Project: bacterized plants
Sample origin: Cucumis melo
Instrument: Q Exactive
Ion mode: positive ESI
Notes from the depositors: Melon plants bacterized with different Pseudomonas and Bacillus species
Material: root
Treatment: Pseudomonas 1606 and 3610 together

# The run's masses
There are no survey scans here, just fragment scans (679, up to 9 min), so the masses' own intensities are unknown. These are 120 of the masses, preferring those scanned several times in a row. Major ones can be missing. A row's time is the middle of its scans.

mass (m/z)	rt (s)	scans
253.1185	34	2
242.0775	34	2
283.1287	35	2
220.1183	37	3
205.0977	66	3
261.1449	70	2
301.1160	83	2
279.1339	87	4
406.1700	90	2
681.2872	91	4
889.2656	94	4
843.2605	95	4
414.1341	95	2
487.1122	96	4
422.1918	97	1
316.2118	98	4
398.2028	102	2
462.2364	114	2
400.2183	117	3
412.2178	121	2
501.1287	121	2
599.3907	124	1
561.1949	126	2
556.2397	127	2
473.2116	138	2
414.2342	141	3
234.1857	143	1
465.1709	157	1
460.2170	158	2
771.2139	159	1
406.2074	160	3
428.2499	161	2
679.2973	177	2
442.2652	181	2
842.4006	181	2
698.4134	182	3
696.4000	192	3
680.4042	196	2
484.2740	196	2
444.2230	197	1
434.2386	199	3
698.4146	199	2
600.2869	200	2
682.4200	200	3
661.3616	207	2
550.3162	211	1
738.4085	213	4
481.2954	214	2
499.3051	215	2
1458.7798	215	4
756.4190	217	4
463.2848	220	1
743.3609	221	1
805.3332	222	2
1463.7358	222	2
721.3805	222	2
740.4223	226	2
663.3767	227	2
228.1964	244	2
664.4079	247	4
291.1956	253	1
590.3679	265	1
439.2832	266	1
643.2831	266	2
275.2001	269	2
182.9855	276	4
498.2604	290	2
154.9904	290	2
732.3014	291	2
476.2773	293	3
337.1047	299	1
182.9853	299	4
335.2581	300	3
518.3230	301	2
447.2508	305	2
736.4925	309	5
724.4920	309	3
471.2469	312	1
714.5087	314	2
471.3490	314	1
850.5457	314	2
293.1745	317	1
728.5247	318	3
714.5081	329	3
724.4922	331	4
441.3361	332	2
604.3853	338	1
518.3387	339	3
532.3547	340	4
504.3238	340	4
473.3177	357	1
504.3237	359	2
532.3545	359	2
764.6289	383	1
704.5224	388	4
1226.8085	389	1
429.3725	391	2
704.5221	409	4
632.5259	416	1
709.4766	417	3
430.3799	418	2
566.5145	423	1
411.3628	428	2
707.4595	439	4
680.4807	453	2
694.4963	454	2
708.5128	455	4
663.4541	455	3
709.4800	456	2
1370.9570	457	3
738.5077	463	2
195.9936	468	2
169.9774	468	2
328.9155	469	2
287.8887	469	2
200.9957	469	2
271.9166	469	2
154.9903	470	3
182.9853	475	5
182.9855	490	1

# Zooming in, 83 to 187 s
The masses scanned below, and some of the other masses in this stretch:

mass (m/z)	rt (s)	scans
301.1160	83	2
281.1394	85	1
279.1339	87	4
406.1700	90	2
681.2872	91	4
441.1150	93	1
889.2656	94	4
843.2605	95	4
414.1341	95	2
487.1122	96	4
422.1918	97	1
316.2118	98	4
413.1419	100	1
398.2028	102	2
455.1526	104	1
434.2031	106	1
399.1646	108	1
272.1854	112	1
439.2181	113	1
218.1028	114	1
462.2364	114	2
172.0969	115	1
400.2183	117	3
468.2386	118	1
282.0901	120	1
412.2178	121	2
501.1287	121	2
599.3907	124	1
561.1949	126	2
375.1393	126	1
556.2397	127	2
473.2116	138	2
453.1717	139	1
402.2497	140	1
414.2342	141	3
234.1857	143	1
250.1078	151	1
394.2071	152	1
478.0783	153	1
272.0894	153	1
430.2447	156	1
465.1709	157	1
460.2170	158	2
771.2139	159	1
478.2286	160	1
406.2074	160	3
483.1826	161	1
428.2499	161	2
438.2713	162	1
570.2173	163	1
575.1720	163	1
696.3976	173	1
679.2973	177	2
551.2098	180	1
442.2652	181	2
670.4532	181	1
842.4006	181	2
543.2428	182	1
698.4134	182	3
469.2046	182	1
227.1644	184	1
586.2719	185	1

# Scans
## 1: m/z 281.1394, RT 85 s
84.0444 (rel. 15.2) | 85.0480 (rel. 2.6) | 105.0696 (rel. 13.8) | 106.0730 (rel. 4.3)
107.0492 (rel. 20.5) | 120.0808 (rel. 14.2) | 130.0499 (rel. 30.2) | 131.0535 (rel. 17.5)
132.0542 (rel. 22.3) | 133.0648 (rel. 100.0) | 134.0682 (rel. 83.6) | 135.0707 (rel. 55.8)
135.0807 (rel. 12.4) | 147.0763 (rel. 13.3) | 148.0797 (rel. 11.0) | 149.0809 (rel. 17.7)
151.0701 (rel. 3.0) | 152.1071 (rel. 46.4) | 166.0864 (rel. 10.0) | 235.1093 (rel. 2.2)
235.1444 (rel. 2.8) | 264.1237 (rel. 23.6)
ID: Precursor loses C6H10O4 to 135.0807. Small ions: 135.0807 C9H11O+, 130.0499 C5H8NO3+, 120.0808 C8H10N+, 107.0492 C7H7O+, 105.0696 C8H9+, 84.0444 C4H6NO+.

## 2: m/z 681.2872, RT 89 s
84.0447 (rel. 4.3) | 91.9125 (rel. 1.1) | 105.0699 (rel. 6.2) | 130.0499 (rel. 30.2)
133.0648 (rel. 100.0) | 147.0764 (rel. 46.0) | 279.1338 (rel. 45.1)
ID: Tentative formulas, best first: C32H45N2O14+, score 0.41. Small ions: 147.0764 C5H11N2O3+, 130.0499 C5H8NO3+, 105.0699 C8H9+.

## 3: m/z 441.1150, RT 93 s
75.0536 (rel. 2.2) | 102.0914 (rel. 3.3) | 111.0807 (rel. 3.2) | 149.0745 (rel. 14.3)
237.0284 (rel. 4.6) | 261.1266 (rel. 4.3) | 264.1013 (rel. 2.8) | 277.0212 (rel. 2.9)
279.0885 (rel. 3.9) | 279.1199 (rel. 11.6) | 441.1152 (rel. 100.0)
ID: Tentative formulas, best first: C19H25N2O6S2+, score 0.51. If right, neutral C19H24N2O6S2, [M+H]+. If C19H25N2O6S2+: assigned product ions: 277.0212 C10H13O5S2+, 264.1013 C17H14NO2+, 261.1266 C11H21N2O3S+, 149.0745 C5H13N2OS+, 111.0807 C7H11O+, 102.0914 C5H12NO+.

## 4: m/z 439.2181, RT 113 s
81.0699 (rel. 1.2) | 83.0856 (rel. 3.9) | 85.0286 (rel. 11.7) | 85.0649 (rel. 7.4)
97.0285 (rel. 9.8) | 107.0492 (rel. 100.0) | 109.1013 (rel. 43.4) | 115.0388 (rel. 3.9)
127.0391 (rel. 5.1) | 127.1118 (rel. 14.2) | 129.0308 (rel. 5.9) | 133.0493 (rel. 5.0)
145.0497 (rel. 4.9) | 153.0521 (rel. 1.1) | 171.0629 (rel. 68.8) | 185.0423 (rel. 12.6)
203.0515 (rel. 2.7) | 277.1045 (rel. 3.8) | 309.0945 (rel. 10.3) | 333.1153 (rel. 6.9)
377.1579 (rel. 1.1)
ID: Ion formula C19H35O11+; adduct and structure open. This scan alone may not settle the call.
Fragment ions:
m/z 85.0286 C4H5O2+
m/z 85.0649 C5H9O+
m/z 97.0285 C5H5O2+
m/z 107.0492 C7H7O+
m/z 109.1013 C8H13+
m/z 127.0391 C6H7O3+
m/z 127.1118 C8H15O+
m/z 133.0493 C5H9O4+
m/z 145.0497 C6H9O4+

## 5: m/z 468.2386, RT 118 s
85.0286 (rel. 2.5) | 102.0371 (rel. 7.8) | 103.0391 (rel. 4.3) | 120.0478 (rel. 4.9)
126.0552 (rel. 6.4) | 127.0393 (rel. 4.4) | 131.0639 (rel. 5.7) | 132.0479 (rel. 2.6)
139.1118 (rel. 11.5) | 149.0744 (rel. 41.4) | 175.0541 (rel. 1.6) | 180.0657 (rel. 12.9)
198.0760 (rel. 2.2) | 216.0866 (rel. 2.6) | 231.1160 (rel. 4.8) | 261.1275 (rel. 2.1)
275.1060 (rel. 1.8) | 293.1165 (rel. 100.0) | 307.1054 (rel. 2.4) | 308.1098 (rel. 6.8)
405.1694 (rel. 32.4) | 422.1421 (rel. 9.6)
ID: Tentative formulas, best first: C19H38N3O8S+, score 0.22. Small ions: 139.1118 C9H15O+, 126.0552 C6H8NO2+.

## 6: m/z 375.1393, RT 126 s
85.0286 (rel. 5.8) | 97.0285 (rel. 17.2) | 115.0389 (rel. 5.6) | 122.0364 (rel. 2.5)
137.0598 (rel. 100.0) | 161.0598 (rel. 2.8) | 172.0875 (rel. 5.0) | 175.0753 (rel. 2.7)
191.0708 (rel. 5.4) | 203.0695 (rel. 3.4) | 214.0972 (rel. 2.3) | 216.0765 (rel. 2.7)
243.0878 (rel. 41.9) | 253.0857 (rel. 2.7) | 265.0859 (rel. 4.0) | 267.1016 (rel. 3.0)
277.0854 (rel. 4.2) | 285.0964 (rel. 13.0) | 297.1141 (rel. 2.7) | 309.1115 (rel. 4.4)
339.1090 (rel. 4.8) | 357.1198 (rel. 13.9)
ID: Small ions: 115.0389 C5H7O3+, 97.0285 C5H5O2+, 85.0286 C4H5O2+.

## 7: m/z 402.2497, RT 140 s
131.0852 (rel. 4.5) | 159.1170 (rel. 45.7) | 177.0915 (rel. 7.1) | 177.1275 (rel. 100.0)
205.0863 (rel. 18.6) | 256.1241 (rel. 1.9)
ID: Tentative formulas, best first: C20H36NO7+, score 0.88. If C20H36NO7+: assigned product ions: 205.0863 C12H13O3+, 177.1275 C12H17O+, 177.0915 C11H13O2+, 159.1170 C12H15+, 131.0852 C10H11+.

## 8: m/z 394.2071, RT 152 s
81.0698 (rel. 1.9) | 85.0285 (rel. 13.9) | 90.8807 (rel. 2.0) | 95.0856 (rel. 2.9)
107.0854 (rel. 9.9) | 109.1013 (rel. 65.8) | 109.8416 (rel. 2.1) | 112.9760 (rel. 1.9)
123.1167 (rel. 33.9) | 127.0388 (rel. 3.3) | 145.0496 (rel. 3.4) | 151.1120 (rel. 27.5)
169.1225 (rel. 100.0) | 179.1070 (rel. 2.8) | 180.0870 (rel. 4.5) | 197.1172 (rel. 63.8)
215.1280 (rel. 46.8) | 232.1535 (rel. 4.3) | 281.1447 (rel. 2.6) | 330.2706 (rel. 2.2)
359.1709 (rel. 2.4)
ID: Likely formula C17H28O9 ([M+NH4]+, ion C17H32NO9+).
Fragment ions:
m/z 85.0285 C4H5O2+
m/z 107.0854 C8H11+
m/z 109.1013 C8H13+
m/z 123.1167 C9H15+
m/z 151.1120 C10H15O+
m/z 169.1225 C10H17O2+
m/z 180.0870 C6H14NO5+
m/z 197.1172 C11H17O3+ loss of C6H15NO6
m/z 215.1280 C11H19O4+ loss of C6H13NO5
m/z 232.1535 C11H22NO4+ loss of C6H10O5

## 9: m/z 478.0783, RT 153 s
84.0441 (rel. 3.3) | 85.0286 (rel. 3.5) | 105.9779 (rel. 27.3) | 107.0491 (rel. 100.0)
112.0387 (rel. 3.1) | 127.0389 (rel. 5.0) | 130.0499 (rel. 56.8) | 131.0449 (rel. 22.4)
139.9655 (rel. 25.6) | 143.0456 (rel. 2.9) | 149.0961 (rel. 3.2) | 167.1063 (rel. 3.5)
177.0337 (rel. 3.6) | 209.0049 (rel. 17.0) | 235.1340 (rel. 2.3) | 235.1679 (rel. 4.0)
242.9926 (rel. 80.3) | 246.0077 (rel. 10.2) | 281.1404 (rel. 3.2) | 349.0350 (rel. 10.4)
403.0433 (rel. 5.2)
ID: Likely formula C17H23N3O7S3 ([M+H]+, ion C17H24N3O7S3+).
Fragment ions:
m/z 107.0491 C7H7O+
m/z 127.0389 C6H7O3+
m/z 130.0499 C5H8NO3+
m/z 131.0449 C4H7N2O3+
m/z 139.9655 CH2NO5S+
m/z 246.0077 C8H8NO6S+
m/z 349.0350 C12H17N2O4S3+ loss of C5H7NO3
m/z 403.0433 C15H19N2O5S3+ loss of C2H5NO2
Possible structures for C17H23N3O7S3 [M+H]+ (probability):
11% NC(CCC(=O)NC(CSSSCc1ccc(O)cc1)C(=O)NCC(=O)O)C(=O)O (in silico)
89% not listed

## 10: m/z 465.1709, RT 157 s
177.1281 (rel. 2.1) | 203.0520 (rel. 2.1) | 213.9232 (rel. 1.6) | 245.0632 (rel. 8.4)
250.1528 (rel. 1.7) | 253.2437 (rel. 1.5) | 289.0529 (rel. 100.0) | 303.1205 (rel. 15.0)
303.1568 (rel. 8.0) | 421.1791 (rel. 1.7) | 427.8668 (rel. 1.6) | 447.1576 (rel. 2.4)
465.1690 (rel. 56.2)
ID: No confident match or formula.

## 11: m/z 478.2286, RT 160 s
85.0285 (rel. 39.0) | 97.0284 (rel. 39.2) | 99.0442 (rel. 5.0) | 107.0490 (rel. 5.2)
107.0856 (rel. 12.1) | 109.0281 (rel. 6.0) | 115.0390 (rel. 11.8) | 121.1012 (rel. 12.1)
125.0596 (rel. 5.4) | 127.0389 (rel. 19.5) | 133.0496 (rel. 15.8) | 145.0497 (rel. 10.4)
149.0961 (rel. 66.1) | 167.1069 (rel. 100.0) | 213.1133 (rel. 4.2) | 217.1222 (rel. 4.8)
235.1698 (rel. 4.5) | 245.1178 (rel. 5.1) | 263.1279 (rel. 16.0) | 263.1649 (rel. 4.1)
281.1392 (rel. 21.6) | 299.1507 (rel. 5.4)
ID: Likely formula C21H32O11 ([M+NH4]+, ion C21H36NO11+).
Fragment ions:
m/z 85.0285 C4H5O2+
m/z 97.0284 C5H5O2+
m/z 99.0442 C5H7O2+
m/z 107.0490 C7H7O+
m/z 107.0856 C8H11+
m/z 109.0281 C6H5O2+
m/z 115.0390 C5H7O3+
m/z 121.1012 C9H13+
m/z 125.0596 C7H9O2+
m/z 127.0389 C6H7O3+
m/z 133.0496 C5H9O4+
m/z 145.0497 C6H9O4+
m/z 149.0961 C10H13O+
m/z 167.1069 C10H15O2+
m/z 217.1222 C14H17O2+
m/z 235.1698 C15H23O2+
m/z 245.1178 C15H17O3+
m/z 263.1649 C16H23O3+
m/z 281.1392 C15H21O5+ loss of C6H15NO6
Possible structures for C21H32O11 [M+NH4]+ (probability):
5% C=C(C)C1CC=C(C(=O)OC2OC(COC3OCC(O)C(O)C3O)C(O)C(O)C2O)CC1
5% CC1(C)C2CC=C(C(=O)OC3OC(COC4OCC(O)C(O)C4O)C(O)C(O)C3O)C1C2
90% not listed

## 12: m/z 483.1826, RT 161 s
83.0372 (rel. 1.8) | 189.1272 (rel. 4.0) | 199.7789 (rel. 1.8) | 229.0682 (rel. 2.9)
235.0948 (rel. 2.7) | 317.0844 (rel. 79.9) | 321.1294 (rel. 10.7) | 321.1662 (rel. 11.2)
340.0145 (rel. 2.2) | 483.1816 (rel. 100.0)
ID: Comes out with scan 11, and together they fit one molecule, C21H32O11, as [M+NH4]+ there and [M+Na]+ here. The ion is then C21H32NaO11+.
Fragment ions:
m/z 189.1272 C13H17O+
m/z 317.0844 C11H18NaO9+ loss of C10H14O2
m/z 321.1662 C16H26NaO5+ loss of C5H6O6
m/z 483.1816 C21H32NaO11+ precursor

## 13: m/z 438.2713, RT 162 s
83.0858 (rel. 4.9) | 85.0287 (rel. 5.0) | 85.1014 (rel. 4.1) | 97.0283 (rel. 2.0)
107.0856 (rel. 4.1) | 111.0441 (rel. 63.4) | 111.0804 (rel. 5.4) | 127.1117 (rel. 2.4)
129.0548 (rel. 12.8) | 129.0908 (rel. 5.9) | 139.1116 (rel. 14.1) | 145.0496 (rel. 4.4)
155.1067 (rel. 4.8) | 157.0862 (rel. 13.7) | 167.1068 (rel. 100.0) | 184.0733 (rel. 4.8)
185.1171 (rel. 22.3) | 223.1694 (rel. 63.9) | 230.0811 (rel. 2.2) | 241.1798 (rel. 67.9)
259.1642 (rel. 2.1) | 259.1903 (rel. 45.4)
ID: Tentative formulas, best first: C20H40NO9+, score 0.51. If right, neutral C20H36O9, [M+NH4]+. If C20H40NO9+: fragments: 259.1903 C14H27O4+, 241.1798 C14H25O3+, 223.1694 C14H23O2+, 185.1171 C10H17O3+, 167.1068 C10H15O2+, 157.0862 C8H13O3+, 155.1067 C9H15O2+, 145.0496 C6H9O4+, 139.1116 C9H15O+, 129.0908 C7H13O2+, 129.0548 C6H9O3+, 111.0804 C7H11O+, 111.0441 C6H7O2+, 107.0856 C8H11+, 85.1014 C6H13+, 85.0287 C4H5O2+, 83.0858 C6H11+.

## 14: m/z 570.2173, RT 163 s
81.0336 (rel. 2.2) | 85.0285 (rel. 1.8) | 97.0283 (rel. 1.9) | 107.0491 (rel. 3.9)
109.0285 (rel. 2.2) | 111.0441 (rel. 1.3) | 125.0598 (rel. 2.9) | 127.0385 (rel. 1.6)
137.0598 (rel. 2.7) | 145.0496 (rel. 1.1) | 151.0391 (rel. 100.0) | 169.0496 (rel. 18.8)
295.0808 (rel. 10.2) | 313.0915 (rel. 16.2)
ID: Likely formula C26H32O13 ([M+NH4]+, ion C26H36NO13+).
Fragment ions:
m/z 151.0391 C8H7O3+
m/z 169.0496 C8H9O4+
m/z 295.0808 C14H15O7+
m/z 313.0915 C14H17O8+

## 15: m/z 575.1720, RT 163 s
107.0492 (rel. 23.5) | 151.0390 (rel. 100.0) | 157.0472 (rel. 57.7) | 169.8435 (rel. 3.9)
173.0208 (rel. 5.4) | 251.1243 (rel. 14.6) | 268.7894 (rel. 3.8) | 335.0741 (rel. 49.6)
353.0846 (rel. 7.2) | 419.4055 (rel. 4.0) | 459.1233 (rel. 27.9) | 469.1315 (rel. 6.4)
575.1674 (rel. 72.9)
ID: Appears at about the same time as scan 14, and together they fit one molecule, C26H32O13, as [M+NH4]+ there and [M+Na]+ here. From this scan alone: Tentative formulas, best first: C19H37NaO16P+, score 0.44. Small ions: 107.0492 C7H7O+.

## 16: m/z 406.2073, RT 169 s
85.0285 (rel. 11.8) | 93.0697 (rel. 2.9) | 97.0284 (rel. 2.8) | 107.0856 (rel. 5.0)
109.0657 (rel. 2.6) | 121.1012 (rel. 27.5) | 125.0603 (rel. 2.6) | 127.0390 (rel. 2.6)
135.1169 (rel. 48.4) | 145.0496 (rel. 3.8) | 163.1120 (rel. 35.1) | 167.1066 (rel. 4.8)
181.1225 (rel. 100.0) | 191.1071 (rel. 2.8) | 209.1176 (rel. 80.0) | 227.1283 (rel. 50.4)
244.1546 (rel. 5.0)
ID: Likely formula C18H28O9 ([M+NH4]+, ion C18H32NO9+).
Fragment ions:
m/z 85.0285 C4H5O2+
m/z 107.0856 C8H11+
m/z 121.1012 C9H13+
m/z 135.1169 C10H15+
m/z 163.1120 C11H15O+
m/z 167.1066 C10H15O2+
m/z 181.1225 C11H17O2+
m/z 209.1176 C12H17O3+ loss of C6H15NO6
m/z 227.1283 C12H19O4+ loss of C6H13NO5
m/z 244.1546 C12H22NO4+ loss of C6H10O5
Possible structures for C18H28O9 [M+NH4]+ (probability):
6% 12:4+3O fatty acyl hexoside, O=C(O)CC1CCC(=O)C1CC=CCCOC1OC(CO)C(O)C(O)C1O
5% CC=CC(CC1C(=O)CCC1CC(=O)O)OC1OC(CO)C(O)C(O)C1O
89% not listed

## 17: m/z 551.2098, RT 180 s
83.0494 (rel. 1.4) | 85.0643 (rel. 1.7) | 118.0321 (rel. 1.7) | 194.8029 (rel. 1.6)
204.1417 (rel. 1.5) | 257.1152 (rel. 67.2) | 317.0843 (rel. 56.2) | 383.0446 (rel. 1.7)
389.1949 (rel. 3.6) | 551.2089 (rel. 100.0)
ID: Ion formula C25H36NaO12+; adduct and structure open.
Fragment ions:
m/z 257.1152 C14H18NaO3+
m/z 317.0843 C11H18NaO9+
m/z 551.2089 C25H36NaO12+ precursor

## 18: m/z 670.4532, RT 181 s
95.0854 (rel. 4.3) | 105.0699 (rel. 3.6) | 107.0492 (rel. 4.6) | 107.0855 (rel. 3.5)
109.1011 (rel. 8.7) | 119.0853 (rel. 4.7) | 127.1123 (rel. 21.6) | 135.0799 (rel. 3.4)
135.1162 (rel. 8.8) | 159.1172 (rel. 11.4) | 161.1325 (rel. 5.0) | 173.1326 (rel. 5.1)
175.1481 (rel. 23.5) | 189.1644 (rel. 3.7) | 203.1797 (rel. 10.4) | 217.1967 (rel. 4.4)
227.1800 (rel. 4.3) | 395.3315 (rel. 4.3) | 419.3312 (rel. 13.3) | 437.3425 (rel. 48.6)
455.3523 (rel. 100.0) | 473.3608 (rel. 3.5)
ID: Likely formula C36H60O10 ([M+NH4]+, ion C36H64NO10+). Some main peaks are unassigned, so the spectrum may be mixed.

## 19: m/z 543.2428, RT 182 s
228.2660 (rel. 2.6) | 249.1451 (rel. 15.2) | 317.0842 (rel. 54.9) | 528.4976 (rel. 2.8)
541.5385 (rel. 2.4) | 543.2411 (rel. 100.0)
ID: Ion formula C24H40NaO12+; adduct and structure open.
Fragment ions:
m/z 249.1451 C13H22NaO3+
m/z 317.0842 C11H18NaO9+
m/z 543.2411 C24H40NaO12+ precursor
Possible structures for C24H40O12 [M+Na]+ (probability):
13% CC1=CC(=O)CC(C)(C)C1(O)CCC(C)OC1OC(COC2OC(CO)C(O)C2O)C(O)C(O)C1O
9% 7,8-Dihydrovomifoliol 9-[apiosyl-(1->6)-glucoside], CC1=CC(=O)CC(C)(C)C1(O)CCC(C)OC1OC(COC2OCC(O)(CO)C2O)C(O)C(O)C1O
78% not listed

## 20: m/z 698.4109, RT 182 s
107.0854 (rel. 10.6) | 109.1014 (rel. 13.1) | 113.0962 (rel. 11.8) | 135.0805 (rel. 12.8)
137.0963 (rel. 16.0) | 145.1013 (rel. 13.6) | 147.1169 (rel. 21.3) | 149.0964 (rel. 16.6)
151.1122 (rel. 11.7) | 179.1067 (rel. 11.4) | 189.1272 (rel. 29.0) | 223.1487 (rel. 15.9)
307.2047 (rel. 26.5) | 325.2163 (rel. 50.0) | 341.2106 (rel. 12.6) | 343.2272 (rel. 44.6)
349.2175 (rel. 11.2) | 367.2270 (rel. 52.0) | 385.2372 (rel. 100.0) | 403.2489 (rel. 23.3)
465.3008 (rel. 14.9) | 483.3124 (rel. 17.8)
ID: Likely formula C36H56O12 ([M+NH4]+, ion C36H60NO12+).
Fragment ions:
m/z 107.0854 C8H11+
m/z 109.1014 C8H13+
m/z 113.0962 C7H13O+
m/z 135.0805 C9H11O+
m/z 137.0963 C9H13O+
m/z 145.1013 C11H13+
m/z 147.1169 C11H15+
m/z 149.0964 C10H13O+
m/z 151.1122 C10H15O+
m/z 179.1067 C11H15O2+
m/z 189.1272 C13H17O+
m/z 223.1487 C17H19+
m/z 307.2047 C22H27O+
m/z 325.2163 C22H29O2+
m/z 341.2106 C22H29O3+
m/z 343.2272 C22H31O3+
m/z 349.2175 C24H29O2+
m/z 367.2270 C24H31O3+
m/z 385.2372 C24H33O4+
m/z 403.2489 C24H35O5+
Possible structures for C36H56O12 [M+NH4]+ (probability):
11% CC(C)(O)C=CC(O)C(C)(O)C1C(O)CC2(C)C3CC=C4C(CC(OC5OC(CO)C(O)C(O)C5O)C(=O)C4(C)C)C3(C)C(=O)CC12C (in silico)
6% CC1(C)C(=O)C(OC2OC(CO)C(O)C(O)C2O)CC2C1=CCC1C2(C)C(=O)CC2(C)C(C3(C)OC(C(C)(C)O)CC3O)C(O)CC12C
4% CC(=CC1CC(C)(O)C2C(CC3(C)C4C(O)C=C5C(CC(OC6OC(CO)C(O)C(O)C6O)C(O)C5(C)C)C4(C)C(=O)CC23C)O1)CO
79% not listed

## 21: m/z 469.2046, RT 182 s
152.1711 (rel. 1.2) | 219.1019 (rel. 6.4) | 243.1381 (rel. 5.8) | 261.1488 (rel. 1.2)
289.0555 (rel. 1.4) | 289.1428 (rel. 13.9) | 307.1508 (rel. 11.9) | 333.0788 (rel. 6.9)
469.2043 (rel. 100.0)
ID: Likely formula C21H34O10 ([M+Na]+, ion C21H34NaO10+).
Fragment ions:
m/z 219.1019 C13H15O3+
m/z 243.1381 C16H19O2+
m/z 261.1488 C16H21O3+
m/z 289.0555 C11H13O9+ loss of C10H21NaO
m/z 307.1508 C15H24NaO5+ loss of C6H10O5
m/z 333.0788 C11H18NaO10+ loss of C10H16
m/z 469.2043 C21H34NaO10+ precursor

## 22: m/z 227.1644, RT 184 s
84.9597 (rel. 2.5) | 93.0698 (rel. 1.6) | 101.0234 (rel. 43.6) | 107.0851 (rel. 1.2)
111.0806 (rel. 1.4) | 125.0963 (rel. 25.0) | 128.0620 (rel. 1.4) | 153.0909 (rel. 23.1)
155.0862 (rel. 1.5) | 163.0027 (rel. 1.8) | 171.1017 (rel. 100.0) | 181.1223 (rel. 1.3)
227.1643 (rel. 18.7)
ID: Ion formula C13H23O3+; adduct and structure open.
Fragment ions:
m/z 101.0234 C4H5O3+ loss of C9H18
m/z 125.0963 C8H13O+ loss of C5H10O2
m/z 153.0909 C9H13O2+ loss of C4H10O
m/z 171.1017 C9H15O3+ loss of C4H8
m/z 227.1643 C13H23O3+ precursor

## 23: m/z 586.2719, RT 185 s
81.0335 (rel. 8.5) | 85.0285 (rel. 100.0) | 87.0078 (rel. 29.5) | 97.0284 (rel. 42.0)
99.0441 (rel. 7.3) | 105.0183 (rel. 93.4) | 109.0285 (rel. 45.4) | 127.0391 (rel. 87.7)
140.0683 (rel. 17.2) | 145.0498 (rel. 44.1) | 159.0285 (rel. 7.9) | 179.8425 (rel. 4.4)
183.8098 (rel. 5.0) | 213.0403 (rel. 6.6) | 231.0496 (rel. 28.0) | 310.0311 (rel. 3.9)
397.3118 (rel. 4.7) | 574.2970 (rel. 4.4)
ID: Likely formula C24H40O15 ([M+NH4]+, ion C24H44NO15+).
Fragment ions:
m/z 81.0335 C5H5O+
m/z 85.0285 C4H5O2+
m/z 87.0078 C3H3O3+
m/z 97.0284 C5H5O2+
m/z 99.0441 C5H7O2+
m/z 105.0183 C3H5O4+
m/z 109.0285 C6H5O2+
m/z 127.0391 C6H7O3+
m/z 145.0498 C6H9O4+
m/z 159.0285 C6H7O5+
m/z 213.0403 C9H9O6+
m/z 231.0496 C9H11O7+

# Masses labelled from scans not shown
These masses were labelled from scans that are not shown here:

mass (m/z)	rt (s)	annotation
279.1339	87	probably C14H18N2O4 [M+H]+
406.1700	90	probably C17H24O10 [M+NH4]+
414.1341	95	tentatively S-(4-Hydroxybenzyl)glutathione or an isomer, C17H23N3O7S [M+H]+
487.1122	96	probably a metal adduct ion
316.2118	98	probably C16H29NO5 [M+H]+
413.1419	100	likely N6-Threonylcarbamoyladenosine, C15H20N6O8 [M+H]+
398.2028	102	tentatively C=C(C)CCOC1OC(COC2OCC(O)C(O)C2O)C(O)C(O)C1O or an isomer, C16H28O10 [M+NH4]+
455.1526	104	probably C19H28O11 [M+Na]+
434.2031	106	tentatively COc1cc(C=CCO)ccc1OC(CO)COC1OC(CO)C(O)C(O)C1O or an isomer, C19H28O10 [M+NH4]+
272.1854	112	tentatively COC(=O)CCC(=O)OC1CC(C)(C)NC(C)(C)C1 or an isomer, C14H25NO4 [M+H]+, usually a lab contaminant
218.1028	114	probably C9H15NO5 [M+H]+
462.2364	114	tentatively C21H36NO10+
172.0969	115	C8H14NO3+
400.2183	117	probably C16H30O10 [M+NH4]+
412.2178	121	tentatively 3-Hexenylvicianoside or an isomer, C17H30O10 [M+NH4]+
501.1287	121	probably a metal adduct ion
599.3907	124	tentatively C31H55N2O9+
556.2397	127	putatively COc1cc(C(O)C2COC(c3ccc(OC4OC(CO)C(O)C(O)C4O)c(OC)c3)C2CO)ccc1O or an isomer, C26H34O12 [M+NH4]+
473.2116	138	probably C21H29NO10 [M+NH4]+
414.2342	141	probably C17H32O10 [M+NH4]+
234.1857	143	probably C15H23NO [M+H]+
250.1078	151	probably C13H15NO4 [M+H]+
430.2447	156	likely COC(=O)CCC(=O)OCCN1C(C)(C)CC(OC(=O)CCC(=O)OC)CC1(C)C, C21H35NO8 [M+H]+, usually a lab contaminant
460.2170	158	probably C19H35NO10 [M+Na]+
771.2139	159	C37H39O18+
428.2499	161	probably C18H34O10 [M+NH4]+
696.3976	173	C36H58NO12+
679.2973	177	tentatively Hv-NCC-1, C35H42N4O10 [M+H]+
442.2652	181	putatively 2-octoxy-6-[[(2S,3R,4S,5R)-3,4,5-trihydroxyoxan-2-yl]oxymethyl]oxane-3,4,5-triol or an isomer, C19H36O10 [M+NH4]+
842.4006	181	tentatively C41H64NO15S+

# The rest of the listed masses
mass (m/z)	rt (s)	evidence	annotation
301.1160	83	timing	probably [M+Na]+ of the molecule that gives 279.1339 (C14H18N2O4)
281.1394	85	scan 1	unassigned
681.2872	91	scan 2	unassigned
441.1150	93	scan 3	unassigned
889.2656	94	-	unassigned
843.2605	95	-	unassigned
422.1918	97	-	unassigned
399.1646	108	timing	probably [M+H-H2O]+ of the molecule that gives 434.2031 (tentatively COc1cc(C=CCO)ccc1OC(CO)COC1OC(CO)C(O)C(O)C1O or an isomer)
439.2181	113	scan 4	probably C19H35O11+
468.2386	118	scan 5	unassigned
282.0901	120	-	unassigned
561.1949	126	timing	probably [M+Na]+ of the molecule that gives 556.2397 (C26H34O12)
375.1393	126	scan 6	unassigned
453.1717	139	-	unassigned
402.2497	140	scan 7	unassigned
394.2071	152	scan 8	probably C17H28O9 [M+NH4]+
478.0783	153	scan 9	probably C17H23N3O7S3 [M+H]+
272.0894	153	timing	probably [M+Na]+ of the molecule that gives 250.1078 (C13H15NO4)
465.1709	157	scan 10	unassigned
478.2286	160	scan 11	probably C21H32O11 [M+NH4]+
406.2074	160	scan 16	probably C18H28O9 [M+NH4]+
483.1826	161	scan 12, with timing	probably [M+Na]+ of the molecule that gives 478.2286 (C21H32O11)
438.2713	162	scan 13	unassigned
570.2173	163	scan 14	probably C26H32O13 [M+NH4]+
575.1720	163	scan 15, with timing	probably [M+Na]+ of the molecule that gives 570.2173 (C26H32O13)
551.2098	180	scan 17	C25H36NaO12+
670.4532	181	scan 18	probably C36H60O10 [M+NH4]+ (the spectrum may be mixed)
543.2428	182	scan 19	C24H40NaO12+
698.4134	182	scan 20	probably C36H56O12 [M+NH4]+
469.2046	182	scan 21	probably C21H34O10 [M+Na]+
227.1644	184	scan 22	C13H23O3+
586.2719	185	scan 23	probably C24H40O15 [M+NH4]+

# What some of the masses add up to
- At 87 s, 2 masses probably come from one molecule, C14H18N2O4: 279.1339 [M+H]+ and 301.1160 [M+Na]+.
- At 106 s, 2 masses probably come from one molecule, tentatively COc1cc(C=CCO)ccc1OC(CO)COC1OC(CO)C(O)C(O)C1O or an isomer (C19H28O10): 434.2031 [M+NH4]+ and 399.1646 [M+H-H2O]+.
- At 127 s, 2 masses probably come from one molecule, putatively COc1cc(C(O)C2COC(c3ccc(OC4OC(CO)C(O)C(O)C4O)c(OC)c3)C2CO)ccc1O or an isomer (C26H34O12): 556.2397 [M+NH4]+ and 561.1949 [M+Na]+.
- At 151 s, 2 masses probably come from one molecule, C13H15NO4: 250.1078 [M+H]+ and 272.0894 [M+Na]+.
- At 160 s, 2 masses probably come from one molecule, C21H32O11: 478.2286 [M+NH4]+ and 483.1826 [M+Na]+.
- At 163 s, 2 masses probably come from one molecule, C26H32O13: 570.2173 [M+NH4]+ and 575.1720 [M+Na]+.